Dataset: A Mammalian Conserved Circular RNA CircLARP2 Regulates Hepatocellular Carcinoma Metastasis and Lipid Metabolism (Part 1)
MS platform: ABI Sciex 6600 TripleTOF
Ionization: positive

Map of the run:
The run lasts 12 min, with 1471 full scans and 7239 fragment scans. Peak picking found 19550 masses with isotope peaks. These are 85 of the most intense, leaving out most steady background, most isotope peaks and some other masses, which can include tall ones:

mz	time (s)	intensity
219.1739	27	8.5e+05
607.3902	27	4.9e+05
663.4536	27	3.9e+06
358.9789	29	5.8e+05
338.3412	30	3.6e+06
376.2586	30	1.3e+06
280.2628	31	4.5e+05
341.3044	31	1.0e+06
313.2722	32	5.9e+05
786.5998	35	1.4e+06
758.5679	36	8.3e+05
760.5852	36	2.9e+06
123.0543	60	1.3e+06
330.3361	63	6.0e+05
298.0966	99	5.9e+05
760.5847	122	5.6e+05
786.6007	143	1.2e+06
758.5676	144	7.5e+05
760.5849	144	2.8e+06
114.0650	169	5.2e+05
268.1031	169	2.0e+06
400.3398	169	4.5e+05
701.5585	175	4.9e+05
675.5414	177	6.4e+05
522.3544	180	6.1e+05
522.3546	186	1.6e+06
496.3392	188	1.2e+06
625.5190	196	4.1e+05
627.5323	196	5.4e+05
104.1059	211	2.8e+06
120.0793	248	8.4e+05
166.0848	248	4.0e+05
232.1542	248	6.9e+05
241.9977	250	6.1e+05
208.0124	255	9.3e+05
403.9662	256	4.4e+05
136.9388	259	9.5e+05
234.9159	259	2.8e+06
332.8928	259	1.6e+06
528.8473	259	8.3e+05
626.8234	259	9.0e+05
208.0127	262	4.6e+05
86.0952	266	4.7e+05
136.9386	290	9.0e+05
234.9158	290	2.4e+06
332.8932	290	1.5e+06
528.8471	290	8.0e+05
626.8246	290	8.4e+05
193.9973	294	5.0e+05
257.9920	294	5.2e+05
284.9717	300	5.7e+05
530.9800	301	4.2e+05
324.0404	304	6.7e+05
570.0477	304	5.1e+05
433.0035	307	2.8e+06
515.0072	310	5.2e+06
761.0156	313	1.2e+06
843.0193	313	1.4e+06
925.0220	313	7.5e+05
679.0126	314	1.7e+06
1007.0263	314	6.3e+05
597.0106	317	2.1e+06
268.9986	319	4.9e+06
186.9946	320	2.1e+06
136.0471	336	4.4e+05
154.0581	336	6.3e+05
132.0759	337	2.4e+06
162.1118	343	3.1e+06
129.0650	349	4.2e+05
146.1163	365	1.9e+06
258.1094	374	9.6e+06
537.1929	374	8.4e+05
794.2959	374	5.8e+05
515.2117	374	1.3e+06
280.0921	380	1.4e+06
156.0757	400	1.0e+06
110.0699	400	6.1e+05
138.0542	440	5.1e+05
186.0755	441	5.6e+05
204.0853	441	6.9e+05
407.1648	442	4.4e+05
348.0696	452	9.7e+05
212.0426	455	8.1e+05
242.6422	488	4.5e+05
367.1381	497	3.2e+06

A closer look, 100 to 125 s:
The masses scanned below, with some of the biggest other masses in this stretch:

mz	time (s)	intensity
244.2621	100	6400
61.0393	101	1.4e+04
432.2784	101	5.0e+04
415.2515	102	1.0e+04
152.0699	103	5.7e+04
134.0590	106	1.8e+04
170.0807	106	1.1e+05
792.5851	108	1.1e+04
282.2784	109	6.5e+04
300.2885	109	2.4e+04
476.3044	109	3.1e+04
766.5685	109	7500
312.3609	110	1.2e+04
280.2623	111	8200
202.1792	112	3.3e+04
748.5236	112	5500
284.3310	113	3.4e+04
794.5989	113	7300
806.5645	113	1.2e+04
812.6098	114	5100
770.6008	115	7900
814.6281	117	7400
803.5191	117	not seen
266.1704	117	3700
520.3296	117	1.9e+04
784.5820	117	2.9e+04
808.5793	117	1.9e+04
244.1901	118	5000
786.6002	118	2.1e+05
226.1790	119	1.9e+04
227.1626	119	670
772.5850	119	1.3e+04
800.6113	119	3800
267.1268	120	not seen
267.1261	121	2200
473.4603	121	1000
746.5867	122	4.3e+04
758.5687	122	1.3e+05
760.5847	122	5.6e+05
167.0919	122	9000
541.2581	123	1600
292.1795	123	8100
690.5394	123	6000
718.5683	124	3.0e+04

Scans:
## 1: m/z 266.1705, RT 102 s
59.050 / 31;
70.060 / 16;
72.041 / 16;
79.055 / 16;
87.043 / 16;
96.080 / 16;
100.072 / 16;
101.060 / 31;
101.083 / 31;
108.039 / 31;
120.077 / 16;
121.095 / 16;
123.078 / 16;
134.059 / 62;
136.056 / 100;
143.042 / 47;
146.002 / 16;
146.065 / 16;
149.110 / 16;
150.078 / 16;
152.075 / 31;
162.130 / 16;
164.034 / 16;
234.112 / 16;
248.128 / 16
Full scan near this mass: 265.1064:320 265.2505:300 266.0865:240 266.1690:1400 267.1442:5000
Ion formula probably C13H25NNaO3+. Another ion of the same compound would help confirm this. Much of the strong signal is not assigned to this ion.

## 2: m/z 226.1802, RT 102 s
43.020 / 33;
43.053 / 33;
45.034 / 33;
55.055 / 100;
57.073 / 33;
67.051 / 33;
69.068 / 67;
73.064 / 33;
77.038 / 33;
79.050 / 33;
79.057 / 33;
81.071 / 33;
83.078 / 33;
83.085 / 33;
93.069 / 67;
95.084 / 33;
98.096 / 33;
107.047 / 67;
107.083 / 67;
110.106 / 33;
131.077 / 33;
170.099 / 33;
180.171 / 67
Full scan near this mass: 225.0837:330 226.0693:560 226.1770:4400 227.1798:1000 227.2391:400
The ion is C13H24NO2+. Much of the strong signal is not assigned to this ion.

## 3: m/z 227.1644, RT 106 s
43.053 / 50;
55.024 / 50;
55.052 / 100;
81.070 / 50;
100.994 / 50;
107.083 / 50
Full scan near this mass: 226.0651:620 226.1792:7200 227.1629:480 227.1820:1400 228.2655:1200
Ion formula probably C13H23O3+. Much of the strong signal is not assigned to this ion. The spectrum may be mixed.

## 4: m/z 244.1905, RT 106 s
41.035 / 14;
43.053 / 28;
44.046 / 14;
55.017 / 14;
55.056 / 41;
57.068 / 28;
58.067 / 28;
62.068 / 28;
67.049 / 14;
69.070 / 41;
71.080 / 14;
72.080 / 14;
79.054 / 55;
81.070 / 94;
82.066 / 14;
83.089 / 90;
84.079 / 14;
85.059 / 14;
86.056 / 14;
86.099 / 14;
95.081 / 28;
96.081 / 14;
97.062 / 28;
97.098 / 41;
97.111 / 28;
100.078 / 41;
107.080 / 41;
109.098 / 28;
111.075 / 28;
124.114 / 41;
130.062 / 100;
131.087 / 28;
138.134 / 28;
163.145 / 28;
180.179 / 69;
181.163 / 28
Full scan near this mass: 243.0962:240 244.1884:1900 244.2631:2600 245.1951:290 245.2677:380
The ion is C13H26NO3+. Much of the strong signal is not assigned to this ion. The spectrum may be mixed.

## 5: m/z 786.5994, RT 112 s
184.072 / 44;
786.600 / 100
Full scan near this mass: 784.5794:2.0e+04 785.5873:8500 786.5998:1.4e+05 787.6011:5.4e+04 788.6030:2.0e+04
The ion is C44H85NO8P+. Estimated probability 1.00. Class: Glycerophospholipids.
Peaks:
- 786.600 = C44H85NO8P+ precursor
- 184.072 = C5H15NO4P+

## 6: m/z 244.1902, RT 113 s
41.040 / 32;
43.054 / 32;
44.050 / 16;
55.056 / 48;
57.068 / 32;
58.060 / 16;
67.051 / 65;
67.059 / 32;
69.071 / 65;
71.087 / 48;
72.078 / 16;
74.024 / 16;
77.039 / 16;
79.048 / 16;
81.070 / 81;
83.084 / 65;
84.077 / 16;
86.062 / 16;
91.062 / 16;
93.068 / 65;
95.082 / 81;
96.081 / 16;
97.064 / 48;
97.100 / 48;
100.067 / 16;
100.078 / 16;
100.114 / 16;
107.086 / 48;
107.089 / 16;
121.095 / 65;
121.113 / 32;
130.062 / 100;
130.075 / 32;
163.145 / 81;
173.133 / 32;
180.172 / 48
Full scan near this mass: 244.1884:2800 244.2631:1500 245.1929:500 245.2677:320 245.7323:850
The ion is C13H26NO3+. Much of the strong signal is not assigned to this ion.

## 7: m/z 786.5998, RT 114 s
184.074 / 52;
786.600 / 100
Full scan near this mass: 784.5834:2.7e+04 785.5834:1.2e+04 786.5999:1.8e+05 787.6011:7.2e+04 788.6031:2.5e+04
The ion is C44H85NO8P+. Estimated probability 1.00.

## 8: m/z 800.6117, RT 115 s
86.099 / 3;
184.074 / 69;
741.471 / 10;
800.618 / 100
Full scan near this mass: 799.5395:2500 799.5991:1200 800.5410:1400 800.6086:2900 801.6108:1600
Ion formula probably C45H87NO8P+. Estimated probability 0.89.

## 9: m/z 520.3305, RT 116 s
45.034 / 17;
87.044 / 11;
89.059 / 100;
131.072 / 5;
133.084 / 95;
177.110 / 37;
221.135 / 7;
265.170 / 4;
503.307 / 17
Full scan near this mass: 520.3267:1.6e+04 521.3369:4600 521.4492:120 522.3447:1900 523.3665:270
Tentatively undecaethylene glycol, OCCOCCOCCOCCOCCOCCOCCOCCOCCOCCOCCO (C22H46O12, [M+NH4]+). Estimated probability 0.66. Class: Organooxygen compounds.
Peaks:
- 503.307 = C22H47O12+ (NH3 lost)
- 89.059 = C4H9O2+
- 87.044 = C4H7O2+
- 45.034 = C2H5O+
Ranked candidates for C22H46O12 [M+NH4]+:
- undecaethylene glycol, OCCOCCOCCOCCOCCOCCOCCOCCOCCOCCOCCO, p=66%
- something else, p=34%

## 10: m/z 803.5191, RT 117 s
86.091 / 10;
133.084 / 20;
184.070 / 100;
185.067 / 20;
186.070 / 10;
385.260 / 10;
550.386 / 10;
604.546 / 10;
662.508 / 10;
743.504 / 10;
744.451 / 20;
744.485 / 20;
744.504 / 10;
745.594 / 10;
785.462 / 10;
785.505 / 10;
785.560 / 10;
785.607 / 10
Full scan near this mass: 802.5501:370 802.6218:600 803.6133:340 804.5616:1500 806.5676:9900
Neutral losses: H2O to 785.505, C3H9N to 744.451.

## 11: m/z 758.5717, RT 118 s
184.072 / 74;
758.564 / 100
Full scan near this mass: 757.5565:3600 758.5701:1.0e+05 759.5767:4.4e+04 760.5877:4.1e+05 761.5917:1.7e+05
[M+H]+ of PC 34:2, C42H80NO8P. A better scan would help confirm this. Estimated probability 0.92.
Peaks:
- 758.564 = C42H81NO8P+ precursor
- 184.072 = C5H15NO4P+

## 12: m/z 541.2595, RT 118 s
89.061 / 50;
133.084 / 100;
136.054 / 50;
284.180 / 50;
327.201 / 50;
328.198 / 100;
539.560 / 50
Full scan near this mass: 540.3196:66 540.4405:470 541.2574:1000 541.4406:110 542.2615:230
The ion is C22H46KO12+. Another ion of the same compound would help confirm this.

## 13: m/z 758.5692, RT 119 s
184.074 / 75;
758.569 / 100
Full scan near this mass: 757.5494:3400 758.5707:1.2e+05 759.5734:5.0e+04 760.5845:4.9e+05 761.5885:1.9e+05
[M+H]+ of PC 34:2, C42H80NO8P. A better scan would help confirm this. Estimated probability 0.92.

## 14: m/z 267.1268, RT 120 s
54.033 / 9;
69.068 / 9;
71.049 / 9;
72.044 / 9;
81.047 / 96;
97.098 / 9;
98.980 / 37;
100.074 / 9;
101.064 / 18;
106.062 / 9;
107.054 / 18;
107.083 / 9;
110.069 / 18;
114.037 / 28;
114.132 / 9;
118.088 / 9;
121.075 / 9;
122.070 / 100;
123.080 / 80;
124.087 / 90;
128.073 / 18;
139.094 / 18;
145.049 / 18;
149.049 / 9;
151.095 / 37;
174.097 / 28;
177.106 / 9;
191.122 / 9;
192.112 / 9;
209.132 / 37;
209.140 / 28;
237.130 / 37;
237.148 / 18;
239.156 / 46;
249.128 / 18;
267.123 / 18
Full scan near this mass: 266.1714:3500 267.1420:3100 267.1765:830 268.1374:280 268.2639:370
Fragments with one fitting formula: 72.044 C3H6NO+, 54.033 C3H4N+.

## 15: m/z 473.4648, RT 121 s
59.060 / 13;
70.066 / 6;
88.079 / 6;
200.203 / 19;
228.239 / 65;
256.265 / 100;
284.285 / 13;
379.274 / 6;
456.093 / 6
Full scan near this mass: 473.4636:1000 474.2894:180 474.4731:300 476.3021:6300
Fragments with one fitting formula: 70.066 C4H8N+, 59.060 C2H7N2+.

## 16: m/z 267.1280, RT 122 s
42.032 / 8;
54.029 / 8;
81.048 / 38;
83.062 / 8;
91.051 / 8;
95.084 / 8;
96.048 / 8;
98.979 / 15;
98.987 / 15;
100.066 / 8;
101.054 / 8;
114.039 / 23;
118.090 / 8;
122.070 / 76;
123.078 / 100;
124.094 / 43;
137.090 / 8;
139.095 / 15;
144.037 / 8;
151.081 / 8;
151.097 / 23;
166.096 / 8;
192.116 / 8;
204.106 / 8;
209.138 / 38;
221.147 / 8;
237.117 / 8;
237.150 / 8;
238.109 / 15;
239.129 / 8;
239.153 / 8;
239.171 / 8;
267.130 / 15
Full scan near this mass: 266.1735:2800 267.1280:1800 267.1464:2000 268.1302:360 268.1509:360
Fragments with one fitting formula: 83.062 C4H7N2+, 42.032 C2H4N+. The spectrum may be mixed.

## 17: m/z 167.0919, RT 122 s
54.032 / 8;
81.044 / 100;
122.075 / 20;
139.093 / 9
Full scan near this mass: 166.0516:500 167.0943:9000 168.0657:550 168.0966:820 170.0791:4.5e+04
Tentatively 4-amino-5-formamidomethyl-2-methylpyrimidine, Cc1ncc(CNC=O)c(N)n1 (C7H10N4O, [M+H]+). A better scan would help confirm this. Estimated probability 0.60.
Peaks:
- 81.044 = C4H5N2+ (C3H6N2O lost)
Ranked candidates for C7H10N4O [M+H]+:
- 4-amino-5-formamidomethyl-2-methylpyrimidine, Cc1ncc(CNC=O)c(N)n1, p=60%
- something else, p=40%

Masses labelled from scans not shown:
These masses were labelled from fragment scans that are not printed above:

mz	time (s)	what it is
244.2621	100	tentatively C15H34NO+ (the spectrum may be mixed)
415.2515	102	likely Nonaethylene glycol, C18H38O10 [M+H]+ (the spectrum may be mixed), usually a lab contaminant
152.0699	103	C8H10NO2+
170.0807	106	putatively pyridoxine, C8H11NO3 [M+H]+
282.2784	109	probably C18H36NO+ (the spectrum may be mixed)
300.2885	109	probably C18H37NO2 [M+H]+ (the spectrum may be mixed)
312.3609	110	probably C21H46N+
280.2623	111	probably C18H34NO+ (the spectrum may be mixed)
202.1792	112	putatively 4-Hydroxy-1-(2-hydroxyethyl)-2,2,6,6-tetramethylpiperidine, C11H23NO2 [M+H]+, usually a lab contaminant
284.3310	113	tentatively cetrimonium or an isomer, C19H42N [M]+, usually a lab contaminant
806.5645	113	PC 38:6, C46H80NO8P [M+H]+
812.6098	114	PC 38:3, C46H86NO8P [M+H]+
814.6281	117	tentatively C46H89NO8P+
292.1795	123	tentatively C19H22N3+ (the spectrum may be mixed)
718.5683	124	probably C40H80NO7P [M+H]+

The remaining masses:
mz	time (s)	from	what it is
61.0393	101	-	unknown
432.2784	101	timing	probably [M+NH4]+ of the molecule that gives 415.2515 (likely Nonaethylene glycol), usually a lab contaminant
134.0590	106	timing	probably [M+H-2H2O]+ of the molecule that gives 170.0807 (putatively pyridoxine)
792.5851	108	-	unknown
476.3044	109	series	probably a PEG-type polymer or detergent, in a series 44.026 Da apart in neutral mass
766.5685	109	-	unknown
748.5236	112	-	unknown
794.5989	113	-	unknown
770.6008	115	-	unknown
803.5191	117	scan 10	unknown
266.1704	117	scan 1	tentatively C13H25NNaO3+ (the spectrum may be mixed)
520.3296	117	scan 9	tentatively undecaethylene glycol, C22H46O12 [M+NH4]+, usually a lab contaminant
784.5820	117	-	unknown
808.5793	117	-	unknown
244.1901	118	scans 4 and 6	probably C13H26NO3+ (the spectrum may be mixed)
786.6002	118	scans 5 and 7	C44H85NO8P+
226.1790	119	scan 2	probably C13H24NO2+ (the spectrum may be mixed)
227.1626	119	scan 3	tentatively C13H23O3+ (the spectrum may be mixed)
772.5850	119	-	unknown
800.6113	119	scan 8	tentatively C45H87NO8P+
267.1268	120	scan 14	unknown
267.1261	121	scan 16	unknown
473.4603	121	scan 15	unknown
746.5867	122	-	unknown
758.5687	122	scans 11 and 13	likely PC 34:2, C42H80NO8P [M+H]+
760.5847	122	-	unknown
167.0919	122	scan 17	tentatively 4-amino-5-formamidomethyl-2-methylpyrimidine, C7H10N4O [M+H]+
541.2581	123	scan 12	probably C22H46KO12+
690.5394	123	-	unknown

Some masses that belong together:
- At 102 s, 2 masses probably come from one molecule, likely Nonaethylene glycol (C18H38O10), usually a lab contaminant: 415.2515 [M+H]+ and 432.2784 [M+NH4]+.
- At 106 s, 2 masses probably come from one molecule, putatively pyridoxine (C8H11NO3): 170.0807 [M+H]+ and 134.0590 [M+H-2H2O]+.